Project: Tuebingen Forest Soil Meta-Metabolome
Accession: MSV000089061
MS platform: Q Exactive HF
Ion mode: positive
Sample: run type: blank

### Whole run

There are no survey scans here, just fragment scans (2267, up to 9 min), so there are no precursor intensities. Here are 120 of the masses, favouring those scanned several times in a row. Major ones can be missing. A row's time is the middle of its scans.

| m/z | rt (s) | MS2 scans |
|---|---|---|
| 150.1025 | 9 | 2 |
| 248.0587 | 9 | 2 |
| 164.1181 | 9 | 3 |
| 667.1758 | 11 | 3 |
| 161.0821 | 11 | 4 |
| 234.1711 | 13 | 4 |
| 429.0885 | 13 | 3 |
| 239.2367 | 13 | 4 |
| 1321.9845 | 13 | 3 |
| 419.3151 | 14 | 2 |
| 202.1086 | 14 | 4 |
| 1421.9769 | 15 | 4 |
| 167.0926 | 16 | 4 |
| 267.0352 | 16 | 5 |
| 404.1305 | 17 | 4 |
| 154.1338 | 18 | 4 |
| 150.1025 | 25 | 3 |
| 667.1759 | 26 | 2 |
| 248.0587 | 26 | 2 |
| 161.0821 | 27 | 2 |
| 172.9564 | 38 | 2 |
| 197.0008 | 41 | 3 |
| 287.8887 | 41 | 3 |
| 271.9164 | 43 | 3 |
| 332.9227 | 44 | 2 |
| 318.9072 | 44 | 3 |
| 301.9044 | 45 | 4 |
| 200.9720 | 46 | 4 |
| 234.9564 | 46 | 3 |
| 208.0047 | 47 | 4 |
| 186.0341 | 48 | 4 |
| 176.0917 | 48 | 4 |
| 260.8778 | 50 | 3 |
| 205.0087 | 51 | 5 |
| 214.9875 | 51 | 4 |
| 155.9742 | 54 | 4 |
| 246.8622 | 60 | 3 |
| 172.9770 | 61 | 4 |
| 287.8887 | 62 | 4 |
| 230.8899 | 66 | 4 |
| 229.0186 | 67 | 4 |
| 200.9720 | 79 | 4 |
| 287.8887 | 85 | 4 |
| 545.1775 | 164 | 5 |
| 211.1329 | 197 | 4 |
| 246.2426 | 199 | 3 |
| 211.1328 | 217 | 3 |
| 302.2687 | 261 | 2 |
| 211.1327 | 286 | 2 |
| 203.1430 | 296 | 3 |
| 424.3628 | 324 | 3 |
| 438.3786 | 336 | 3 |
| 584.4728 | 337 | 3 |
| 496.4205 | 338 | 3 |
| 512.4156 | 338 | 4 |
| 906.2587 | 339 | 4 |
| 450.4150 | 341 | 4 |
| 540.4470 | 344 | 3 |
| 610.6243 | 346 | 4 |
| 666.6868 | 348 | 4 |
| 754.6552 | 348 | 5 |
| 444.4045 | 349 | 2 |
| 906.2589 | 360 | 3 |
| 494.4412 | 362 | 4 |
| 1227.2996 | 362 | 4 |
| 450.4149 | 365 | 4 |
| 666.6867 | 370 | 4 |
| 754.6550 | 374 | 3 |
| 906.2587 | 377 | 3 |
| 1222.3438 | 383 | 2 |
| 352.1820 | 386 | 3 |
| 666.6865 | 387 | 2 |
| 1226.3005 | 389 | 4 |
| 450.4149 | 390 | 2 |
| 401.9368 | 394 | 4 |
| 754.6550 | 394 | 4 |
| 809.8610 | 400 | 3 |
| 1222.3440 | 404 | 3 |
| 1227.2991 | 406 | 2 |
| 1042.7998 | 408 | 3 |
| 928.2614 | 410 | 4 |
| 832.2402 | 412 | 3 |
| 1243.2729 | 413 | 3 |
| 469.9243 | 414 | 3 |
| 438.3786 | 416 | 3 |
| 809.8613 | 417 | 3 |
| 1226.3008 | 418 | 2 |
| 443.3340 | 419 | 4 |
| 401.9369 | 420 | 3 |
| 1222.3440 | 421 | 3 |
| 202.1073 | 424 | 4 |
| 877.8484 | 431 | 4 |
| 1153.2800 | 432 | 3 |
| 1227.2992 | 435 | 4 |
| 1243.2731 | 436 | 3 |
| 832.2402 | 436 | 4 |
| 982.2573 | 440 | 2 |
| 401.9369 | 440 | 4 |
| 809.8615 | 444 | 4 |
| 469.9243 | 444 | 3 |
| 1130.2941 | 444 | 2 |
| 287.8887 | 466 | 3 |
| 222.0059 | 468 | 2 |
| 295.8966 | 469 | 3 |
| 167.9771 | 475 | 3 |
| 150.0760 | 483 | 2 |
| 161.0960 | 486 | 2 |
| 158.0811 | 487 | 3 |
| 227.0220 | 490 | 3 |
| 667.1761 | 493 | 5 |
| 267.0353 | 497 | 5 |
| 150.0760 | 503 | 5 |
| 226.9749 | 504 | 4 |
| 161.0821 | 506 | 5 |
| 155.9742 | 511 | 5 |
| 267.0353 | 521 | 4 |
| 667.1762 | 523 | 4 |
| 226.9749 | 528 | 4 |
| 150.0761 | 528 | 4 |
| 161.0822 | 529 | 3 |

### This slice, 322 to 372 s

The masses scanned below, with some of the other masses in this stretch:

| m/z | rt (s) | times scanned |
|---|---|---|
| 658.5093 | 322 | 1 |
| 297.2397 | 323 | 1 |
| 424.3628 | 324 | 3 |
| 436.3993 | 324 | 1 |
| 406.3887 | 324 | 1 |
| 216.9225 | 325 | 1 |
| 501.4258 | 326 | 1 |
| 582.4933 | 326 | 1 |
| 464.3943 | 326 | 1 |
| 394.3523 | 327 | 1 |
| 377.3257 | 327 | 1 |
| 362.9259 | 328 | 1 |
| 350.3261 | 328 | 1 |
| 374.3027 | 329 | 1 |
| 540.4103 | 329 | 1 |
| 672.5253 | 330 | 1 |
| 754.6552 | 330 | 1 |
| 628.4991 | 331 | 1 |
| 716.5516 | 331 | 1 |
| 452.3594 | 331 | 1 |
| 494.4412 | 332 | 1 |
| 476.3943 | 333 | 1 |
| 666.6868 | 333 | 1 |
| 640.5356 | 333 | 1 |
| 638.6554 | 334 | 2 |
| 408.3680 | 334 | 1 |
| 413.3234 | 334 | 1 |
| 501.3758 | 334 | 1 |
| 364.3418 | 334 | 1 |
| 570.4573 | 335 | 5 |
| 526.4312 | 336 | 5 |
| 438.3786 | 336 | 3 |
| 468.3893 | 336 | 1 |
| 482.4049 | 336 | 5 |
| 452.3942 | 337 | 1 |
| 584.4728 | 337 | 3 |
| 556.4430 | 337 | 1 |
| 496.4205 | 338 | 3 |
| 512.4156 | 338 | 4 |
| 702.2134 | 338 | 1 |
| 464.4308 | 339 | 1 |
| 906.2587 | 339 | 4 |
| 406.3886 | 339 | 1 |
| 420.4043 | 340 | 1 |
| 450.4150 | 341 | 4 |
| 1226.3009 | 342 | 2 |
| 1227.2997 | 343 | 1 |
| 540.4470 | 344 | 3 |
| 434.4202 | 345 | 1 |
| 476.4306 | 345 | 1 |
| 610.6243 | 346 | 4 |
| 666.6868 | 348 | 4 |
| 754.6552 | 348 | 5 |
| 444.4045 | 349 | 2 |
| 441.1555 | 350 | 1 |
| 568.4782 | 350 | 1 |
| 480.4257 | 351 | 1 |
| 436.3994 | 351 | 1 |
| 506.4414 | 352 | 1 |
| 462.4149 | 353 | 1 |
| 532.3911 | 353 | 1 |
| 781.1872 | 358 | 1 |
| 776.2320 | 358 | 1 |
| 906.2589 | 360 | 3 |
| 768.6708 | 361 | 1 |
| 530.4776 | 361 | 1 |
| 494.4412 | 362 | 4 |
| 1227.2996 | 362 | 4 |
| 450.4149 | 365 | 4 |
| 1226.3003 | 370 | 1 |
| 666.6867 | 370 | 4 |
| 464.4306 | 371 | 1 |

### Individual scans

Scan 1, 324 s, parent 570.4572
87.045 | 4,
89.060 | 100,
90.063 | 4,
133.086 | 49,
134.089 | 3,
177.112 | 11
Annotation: C29H64NO9+; most likely C29H60O9 as [M+NH4]+. No structure assigned. Confidence 0.96. Likely class: Organooxygen compounds.
Candidates for C29H60O9 [M+NH4]+, with the chance of each:
- CCCCCCCCCCCC(C)OCCOCCOCCOCCOCCOCCOCCOCCO (26%)
- CCCCCCCCCCCCCOCCOCCOCCOCCOCCOCCOCCOCCO (14%)
- CCCCCCCCCCC(CC)OCCOCCOCCOCCOCCOCCOCCOCCO (in silico) (4%)
- CCCCCCC(CCCCCC)OCCOCCOCCOCCOCCOCCOCCOCCO (in silico) (3%)
- not listed (53%)
Fragment ions:
- 177.112 C8H17O4+
- 133.086 C6H13O3+
- 89.060 C4H9O2+

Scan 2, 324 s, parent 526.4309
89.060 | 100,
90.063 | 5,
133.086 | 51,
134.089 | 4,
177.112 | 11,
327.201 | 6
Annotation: C27H60NO8+; most likely C27H56O8 as [M+NH4]+. No structure assigned. Confidence 0.98.
Candidates for C27H56O8 [M+NH4]+, with the chance of each:
- CCCCCCCCCCCCCOCCOCCOCCOCCOCCOCCOCCO (19%)
- CCCCCCCCCCCC(C)OCCOCCOCCOCCOCCOCCOCCO (in silico) (10%)
- not listed (71%)

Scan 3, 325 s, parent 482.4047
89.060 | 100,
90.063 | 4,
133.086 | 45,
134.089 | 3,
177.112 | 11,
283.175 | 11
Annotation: C25H56NO7+; most likely C25H52O7 as [M+NH4]+. No structure assigned. Confidence 0.91.
Candidates for C25H52O7 [M+NH4]+, with the chance of each:
- CCCCCCCCCCCCCOCCOCCOCCOCCOCCOCCO (28%)
- CCCCCCCCCCCC(C)OCCOCCOCCOCCOCCOCCO (in silico) (6%)
- not listed (66%)
Fragment ions:
- 283.175 C12H27O7+ loss of C13H29N

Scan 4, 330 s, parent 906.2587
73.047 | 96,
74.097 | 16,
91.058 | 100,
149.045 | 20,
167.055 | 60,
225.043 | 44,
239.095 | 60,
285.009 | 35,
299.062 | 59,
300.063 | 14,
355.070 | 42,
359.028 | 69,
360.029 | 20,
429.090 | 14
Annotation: Likely siloxane background ion. Confidence 0.95.

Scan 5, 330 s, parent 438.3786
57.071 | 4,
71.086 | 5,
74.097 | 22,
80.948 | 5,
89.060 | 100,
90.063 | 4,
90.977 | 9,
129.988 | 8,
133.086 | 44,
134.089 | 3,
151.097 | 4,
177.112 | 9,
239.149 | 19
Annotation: Ion formula C23H52NO6+; adduct and structure open. Confidence 0.97. Likely class: Organooxygen compounds.
Fragment ions:
- 239.149 C10H23O6+ loss of C13H29N
- 151.097 C6H15O4+
- 71.086 C5H11+
- 57.071 C4H9+

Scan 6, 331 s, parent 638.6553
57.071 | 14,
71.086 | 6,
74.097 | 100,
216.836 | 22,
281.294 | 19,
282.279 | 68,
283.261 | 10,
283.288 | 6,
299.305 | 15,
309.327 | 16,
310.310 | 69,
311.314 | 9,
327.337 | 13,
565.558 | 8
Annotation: Small ions: 74.097 C4H12N+, 71.086 C5H11+. No formula scored well. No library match.

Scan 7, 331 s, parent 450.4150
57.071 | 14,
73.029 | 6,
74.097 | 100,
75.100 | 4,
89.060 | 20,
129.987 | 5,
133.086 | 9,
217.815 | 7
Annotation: Ion formula probably C25H56NO5+. Confidence 0.66.
Fragment ions:
- 73.029 C3H5O2+
- 57.071 C4H9+

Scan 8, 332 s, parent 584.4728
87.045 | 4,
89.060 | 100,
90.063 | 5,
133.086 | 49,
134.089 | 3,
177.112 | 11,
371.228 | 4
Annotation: Tentatively CCCCCCCCCCCCCCOCCOCCOCCOCCOCCOCCOCCOCCO or a related isomer (C30H62O9, [M+NH4]+). Confidence 0.60.
Fragment ions:
- 177.112 C8H17O4+
- 133.086 C6H13O3+
- 89.060 C4H9O2+
- 87.045 C4H7O2+

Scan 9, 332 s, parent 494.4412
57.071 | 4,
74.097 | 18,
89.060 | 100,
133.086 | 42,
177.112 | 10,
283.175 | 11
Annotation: Tentatively CCCCCCCCCCCCCCCCCOCCOCCOCCOCCOCCO or a related isomer (C27H56O6, [M+NH4]+). Confidence 0.54.
Fragment ions:
- 57.071 C4H9+

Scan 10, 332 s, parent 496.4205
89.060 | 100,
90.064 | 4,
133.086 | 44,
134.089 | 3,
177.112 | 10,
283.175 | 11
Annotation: C26H58NO7+; most likely C26H54O7 as [M+NH4]+. No structure assigned. Confidence 0.90.
Fragment ions:
- 283.175 C12H27O7+

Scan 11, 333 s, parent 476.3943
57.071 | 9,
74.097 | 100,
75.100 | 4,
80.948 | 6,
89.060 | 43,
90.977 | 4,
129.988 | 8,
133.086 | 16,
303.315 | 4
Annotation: Small ions: 133.086 C6H13O3+, 89.060 C4H9O2+, 74.097 C4H12N+. Tentative formulas, best first: C26H54NO6+ 0.85. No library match.

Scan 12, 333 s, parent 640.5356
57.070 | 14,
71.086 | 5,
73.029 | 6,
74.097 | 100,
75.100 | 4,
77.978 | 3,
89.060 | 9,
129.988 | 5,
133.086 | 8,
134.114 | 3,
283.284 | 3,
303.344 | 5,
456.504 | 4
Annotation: Ion formula probably C34H74NO9+. The call may need more than this one scan. Confidence 0.72.
Fragment ions:
- 73.029 C3H5O2+
- 71.086 C5H11+
- 57.070 C4H9+

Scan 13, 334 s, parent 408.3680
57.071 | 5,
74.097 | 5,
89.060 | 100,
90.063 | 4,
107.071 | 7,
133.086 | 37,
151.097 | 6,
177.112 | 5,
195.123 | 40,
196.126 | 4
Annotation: Tentatively 2-[2-[2-(2-tetradecoxyethoxy)ethoxy]ethoxy]ethanol, CCCCCCCCCCCCCCOCCOCCOCCOCCO or a related isomer (C22H46O5, [M+NH4]+). Confidence 0.64.
Fragment ions:
- 195.123 C8H19O5+
- 151.097 C6H15O4+
- 107.071 C4H11O3+
- 57.071 C4H9+

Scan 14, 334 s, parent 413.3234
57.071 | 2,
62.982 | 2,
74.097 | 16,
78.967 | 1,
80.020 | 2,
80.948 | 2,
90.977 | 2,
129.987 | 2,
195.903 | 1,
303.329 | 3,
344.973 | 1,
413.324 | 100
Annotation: Comes out with scan 13, and the two masses fit one molecule, C22H46O5, as [M+NH4]+ there and [M+Na]+ here. The ion is then C22H46NaO5+.

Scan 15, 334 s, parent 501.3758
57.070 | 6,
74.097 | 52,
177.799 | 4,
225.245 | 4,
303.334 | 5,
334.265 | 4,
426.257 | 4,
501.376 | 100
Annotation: Appears at about the same time as scan 10, and the two masses fit one molecule, C26H54O7, as [M+NH4]+ there and [M+Na]+ here. The ion is then C26H54NaO7+.

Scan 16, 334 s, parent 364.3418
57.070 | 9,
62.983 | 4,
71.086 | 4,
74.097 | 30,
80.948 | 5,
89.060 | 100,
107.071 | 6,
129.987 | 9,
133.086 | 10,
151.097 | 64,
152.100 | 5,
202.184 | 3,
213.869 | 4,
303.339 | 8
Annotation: Ion formula probably C20H46NO4+. Confidence 0.80.
Fragment ions:
- 151.097 C6H15O4+
- 107.071 C4H11O3+
- 71.086 C5H11+
- 57.070 C4H9+

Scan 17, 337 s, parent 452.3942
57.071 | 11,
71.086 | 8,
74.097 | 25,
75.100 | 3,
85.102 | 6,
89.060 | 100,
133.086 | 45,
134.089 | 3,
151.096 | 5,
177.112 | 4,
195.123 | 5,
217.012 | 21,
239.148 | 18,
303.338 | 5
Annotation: Ion formula C24H54NO6+; adduct and structure open. Confidence 1.00.
Fragment ions:
- 195.123 C8H19O5+
- 151.096 C6H15O4+
- 85.102 C6H13+
- 71.086 C5H11+
- 57.071 C4H9+

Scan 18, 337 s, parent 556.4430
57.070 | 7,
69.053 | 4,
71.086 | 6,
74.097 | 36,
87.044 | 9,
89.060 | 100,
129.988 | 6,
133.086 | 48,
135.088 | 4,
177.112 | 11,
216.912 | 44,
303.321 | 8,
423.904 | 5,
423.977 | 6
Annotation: Ion formula C28H62NO9+; adduct and structure open. Confidence 1.00.
Fragment ions:
- 177.112 C8H17O4+
- 133.086 C6H13O3+
- 89.060 C4H9O2+
- 87.044 C4H7O2+
- 71.086 C5H11+
- 57.070 C4H9+

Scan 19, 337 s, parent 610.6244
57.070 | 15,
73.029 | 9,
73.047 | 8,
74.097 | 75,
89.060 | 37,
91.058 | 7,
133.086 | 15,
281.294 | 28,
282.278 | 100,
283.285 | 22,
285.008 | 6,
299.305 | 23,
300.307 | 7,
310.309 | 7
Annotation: Small ions: 133.086 C6H13O3+, 89.060 C4H9O2+. No formula scored well. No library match.

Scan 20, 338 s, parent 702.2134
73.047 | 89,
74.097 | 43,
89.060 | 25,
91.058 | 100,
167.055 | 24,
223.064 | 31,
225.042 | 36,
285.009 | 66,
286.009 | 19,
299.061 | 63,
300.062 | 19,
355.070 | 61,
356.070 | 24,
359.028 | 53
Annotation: Likely siloxane background ion. Confidence 0.95.

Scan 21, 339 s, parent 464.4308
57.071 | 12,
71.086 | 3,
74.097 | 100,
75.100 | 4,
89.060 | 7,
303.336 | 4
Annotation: Small ions: 89.060 C4H9O2+, 74.097 C4H12N+. No formula scored well. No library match.

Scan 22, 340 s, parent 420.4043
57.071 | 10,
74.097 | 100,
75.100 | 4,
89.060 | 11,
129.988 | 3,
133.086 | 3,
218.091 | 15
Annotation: Small ions: 89.060 C4H9O2+, 74.097 C4H12N+. No formula scored well. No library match.

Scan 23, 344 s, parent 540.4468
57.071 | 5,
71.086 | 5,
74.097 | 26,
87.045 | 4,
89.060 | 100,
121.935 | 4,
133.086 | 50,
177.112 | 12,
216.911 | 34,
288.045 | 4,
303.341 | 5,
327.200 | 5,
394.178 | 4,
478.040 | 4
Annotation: Ion formula C28H62NO8+; adduct and structure open. Confidence 0.94.
Fragment ions:
- 87.045 C4H7O2+
- 71.086 C5H11+
- 57.071 C4H9+

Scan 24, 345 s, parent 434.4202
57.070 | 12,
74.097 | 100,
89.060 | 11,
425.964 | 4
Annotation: Ion formula probably C25H56NO4+. Confidence 0.51.
Fragment ions:
- 57.070 C4H9+

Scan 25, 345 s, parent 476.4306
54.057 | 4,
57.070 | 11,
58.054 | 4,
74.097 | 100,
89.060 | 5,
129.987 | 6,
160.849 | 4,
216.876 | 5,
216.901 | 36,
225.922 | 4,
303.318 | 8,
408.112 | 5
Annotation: Ion formula probably C27H58NO5+. This ion alone may not settle the call. Confidence 0.77.
Fragment ions:
- 74.097 C4H12N+
- 57.070 C4H9+

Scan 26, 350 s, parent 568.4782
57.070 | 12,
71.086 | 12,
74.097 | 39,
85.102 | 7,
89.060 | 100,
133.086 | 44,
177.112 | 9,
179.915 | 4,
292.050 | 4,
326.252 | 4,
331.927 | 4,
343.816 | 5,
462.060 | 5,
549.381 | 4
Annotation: Ion formula C30H66NO8+; adduct and structure open. Confidence 1.00. Likely class: Organooxygen compounds.
Fragment ions:
- 85.102 C6H13+
- 71.086 C5H11+
- 57.070 C4H9+

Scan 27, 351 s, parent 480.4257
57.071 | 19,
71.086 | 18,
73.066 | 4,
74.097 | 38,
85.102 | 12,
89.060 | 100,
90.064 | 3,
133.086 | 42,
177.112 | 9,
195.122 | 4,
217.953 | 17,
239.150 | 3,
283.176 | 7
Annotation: Ion formula C26H58NO6+; adduct and structure open. Confidence 0.98.
Fragment ions:
- 85.102 C6H13+
- 71.086 C5H11+
- 57.071 C4H9+

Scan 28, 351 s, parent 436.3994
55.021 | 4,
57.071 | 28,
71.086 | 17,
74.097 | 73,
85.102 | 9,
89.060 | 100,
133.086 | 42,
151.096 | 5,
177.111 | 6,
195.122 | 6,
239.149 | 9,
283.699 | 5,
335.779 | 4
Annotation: Ion formula C24H54NO5+; adduct and structure open. Confidence 0.99.
Fragment ions:
- 195.122 C8H19O5+
- 151.096 C6H15O4+
- 85.102 C6H13+
- 71.086 C5H11+
- 57.071 C4H9+

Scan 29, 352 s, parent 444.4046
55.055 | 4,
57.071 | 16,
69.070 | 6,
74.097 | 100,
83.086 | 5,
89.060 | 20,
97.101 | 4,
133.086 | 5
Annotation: Ion formula probably C26H54NO4+. Confidence 0.82.
Fragment ions:
- 97.101 C7H13+
- 83.086 C6H11+
- 74.097 C4H12N+
- 69.070 C5H9+
- 57.071 C4H9+

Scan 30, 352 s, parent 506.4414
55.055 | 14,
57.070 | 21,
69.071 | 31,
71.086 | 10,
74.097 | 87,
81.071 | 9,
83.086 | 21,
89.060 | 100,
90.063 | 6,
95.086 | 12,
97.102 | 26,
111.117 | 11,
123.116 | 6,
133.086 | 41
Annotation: Ion formula C28H60NO6+; adduct and structure open. Confidence 1.00.
Fragment ions:
- 123.116 C9H15+
- 111.117 C8H15+
- 97.102 C7H13+
- 95.086 C7H11+
- 83.086 C6H11+
- 81.071 C6H9+
- 71.086 C5H11+
- 69.071 C5H9+
- 57.070 C4H9+
- 55.055 C4H7+

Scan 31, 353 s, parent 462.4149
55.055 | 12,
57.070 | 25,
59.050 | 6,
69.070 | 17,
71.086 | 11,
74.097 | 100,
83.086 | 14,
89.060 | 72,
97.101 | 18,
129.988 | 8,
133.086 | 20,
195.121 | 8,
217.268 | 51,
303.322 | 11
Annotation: Ion formula probably C26H56NO5+. Confidence 0.78.
Fragment ions:
- 97.101 C7H13+
- 83.086 C6H11+
- 71.086 C5H11+
- 69.070 C5H9+
- 59.050 C3H7O+
- 57.070 C4H9+
- 55.055 C4H7+

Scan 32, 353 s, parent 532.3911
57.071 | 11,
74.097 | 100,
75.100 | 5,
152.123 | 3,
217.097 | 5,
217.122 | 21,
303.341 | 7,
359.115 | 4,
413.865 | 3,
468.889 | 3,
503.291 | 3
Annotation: Small ions: 74.097 C4H12N+. Tentative formulas, best first: C32H55NO3P+ 0.16. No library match.

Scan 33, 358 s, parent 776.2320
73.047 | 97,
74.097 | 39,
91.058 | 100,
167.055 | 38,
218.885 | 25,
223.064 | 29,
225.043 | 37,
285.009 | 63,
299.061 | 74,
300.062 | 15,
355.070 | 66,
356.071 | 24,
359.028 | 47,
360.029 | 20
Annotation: Likely siloxane background ion. Confidence 0.95.

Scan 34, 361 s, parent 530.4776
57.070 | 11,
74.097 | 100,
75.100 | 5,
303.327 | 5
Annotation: Ion formula probably C31H64NO5+. Confidence 0.57.
Fragment ions:
- 57.070 C4H9+

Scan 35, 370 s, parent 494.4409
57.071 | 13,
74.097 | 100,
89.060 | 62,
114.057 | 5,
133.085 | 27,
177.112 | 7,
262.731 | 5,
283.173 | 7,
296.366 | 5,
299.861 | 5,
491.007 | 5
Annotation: Ion formula probably C27H60NO6+. Confidence 0.81.
Fragment ions:
- 57.071 C4H9+

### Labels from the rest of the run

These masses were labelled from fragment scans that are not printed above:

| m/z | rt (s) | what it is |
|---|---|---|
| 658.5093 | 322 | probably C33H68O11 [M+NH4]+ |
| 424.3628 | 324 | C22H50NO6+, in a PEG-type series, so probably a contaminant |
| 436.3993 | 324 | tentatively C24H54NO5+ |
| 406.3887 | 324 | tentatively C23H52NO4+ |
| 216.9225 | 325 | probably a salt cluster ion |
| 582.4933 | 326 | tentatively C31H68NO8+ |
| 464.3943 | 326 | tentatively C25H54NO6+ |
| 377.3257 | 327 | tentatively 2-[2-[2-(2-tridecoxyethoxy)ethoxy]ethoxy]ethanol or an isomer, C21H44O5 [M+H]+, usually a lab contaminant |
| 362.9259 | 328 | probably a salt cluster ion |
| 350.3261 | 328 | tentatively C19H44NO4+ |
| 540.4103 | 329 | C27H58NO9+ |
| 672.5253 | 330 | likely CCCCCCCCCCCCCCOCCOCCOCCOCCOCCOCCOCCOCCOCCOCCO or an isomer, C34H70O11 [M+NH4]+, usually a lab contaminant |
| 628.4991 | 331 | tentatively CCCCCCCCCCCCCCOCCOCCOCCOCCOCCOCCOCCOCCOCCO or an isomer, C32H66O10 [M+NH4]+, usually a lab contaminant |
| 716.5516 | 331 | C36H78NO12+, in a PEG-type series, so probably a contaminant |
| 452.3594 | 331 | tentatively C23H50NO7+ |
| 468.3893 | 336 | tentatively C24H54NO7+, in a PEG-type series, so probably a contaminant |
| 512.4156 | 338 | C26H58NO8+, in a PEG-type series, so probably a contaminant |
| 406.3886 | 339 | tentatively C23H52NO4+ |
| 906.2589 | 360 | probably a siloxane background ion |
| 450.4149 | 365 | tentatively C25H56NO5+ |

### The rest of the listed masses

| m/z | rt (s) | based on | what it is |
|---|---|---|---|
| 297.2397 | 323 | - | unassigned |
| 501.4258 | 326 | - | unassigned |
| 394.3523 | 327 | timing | probably [M+NH4]+ of the molecule that gives 377.3257 (C21H44O5), usually a lab contaminant |
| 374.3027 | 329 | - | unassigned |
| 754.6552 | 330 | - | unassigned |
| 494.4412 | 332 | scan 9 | tentatively CCCCCCCCCCCCCCCCCOCCOCCOCCOCCOCCO or an isomer, C27H56O6 [M+NH4]+, usually a lab contaminant |
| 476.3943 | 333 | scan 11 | unassigned |
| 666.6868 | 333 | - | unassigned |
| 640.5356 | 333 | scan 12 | tentatively C34H74NO9+ |
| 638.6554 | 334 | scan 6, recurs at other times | unassigned (perhaps background, or a peak's tail) |
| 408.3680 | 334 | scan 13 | tentatively 2-[2-[2-(2-tetradecoxyethoxy)ethoxy]ethoxy]ethanol or an isomer, C22H46O5 [M+NH4]+, usually a lab contaminant |
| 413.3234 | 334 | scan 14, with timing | probably [M+Na]+ of the molecule that gives 408.3680 (C22H46O5), usually a lab contaminant |
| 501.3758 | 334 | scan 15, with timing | probably [M+Na]+ of the molecule that gives 496.4205 (C26H54O7), in a PEG-type series, so probably a contaminant |
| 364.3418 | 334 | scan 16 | tentatively C20H46NO4+, in a PEG-type series, so probably a contaminant |
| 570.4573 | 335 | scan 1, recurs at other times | probably C29H60O9 [M+NH4]+ (perhaps background, or a peak's tail) |
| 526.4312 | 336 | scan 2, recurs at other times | probably C27H56O8 [M+NH4]+ (perhaps background, or a peak's tail) |
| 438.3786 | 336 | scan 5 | C23H52NO6+ |
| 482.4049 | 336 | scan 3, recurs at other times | probably C25H52O7 [M+NH4]+ (perhaps background, or a peak's tail) |
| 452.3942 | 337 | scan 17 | C24H54NO6+, in a PEG-type series, so probably a contaminant |
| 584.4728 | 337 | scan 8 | tentatively CCCCCCCCCCCCCCOCCOCCOCCOCCOCCOCCOCCOCCO or an isomer, C30H62O9 [M+NH4]+, usually a lab contaminant |
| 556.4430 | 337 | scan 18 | C28H62NO9+, in a PEG-type series, so probably a contaminant |
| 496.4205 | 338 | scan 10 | probably C26H54O7 [M+NH4]+, in a PEG-type series, so probably a contaminant |
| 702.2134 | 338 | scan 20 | probably a siloxane background ion |
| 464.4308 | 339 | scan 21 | unassigned |
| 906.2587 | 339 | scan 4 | probably a siloxane background ion |
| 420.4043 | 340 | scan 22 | unassigned |
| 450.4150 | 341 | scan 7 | tentatively C25H56NO5+ |
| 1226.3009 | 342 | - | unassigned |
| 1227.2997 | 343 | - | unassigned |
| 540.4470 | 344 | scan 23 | C28H62NO8+, in a PEG-type series, so probably a contaminant |
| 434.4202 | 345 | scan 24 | tentatively C25H56NO4+ |
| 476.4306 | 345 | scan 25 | tentatively C27H58NO5+ |
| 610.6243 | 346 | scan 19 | unassigned |
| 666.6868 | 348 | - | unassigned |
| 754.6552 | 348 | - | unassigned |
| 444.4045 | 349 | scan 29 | tentatively C26H54NO4+ |
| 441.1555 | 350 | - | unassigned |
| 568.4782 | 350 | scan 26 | C30H66NO8+ |
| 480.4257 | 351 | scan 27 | C26H58NO6+ |
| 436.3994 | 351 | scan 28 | C24H54NO5+ |
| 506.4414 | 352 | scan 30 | C28H60NO6+ |
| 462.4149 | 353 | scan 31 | tentatively C26H56NO5+ |
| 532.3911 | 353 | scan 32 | unassigned |
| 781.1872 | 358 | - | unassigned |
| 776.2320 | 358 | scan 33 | probably a siloxane background ion |
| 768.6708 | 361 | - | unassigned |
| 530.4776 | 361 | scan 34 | tentatively C31H64NO5+ |
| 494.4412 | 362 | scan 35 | tentatively C27H60NO6+ |
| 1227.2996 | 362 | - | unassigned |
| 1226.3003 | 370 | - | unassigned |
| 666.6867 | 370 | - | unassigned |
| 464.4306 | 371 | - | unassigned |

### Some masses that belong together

- At 327 s, 2 masses probably come from one molecule, tentatively 2-[2-[2-(2-tridecoxyethoxy)ethoxy]ethoxy]ethanol or an isomer (C21H44O5), usually a lab contaminant: 377.3257 [M+H]+ and 394.3523 [M+NH4]+.
- At 334 s, 2 masses probably come from one molecule, tentatively 2-[2-[2-(2-tetradecoxyethoxy)ethoxy]ethoxy]ethanol or an isomer (C22H46O5), usually a lab contaminant: 408.3680 [M+NH4]+ and 413.3234 [M+Na]+.
- At 338 s, 2 masses probably come from one molecule, C26H54O7, in a PEG-type series, so probably a contaminant: 496.4205 [M+NH4]+ and 501.3758 [M+Na]+.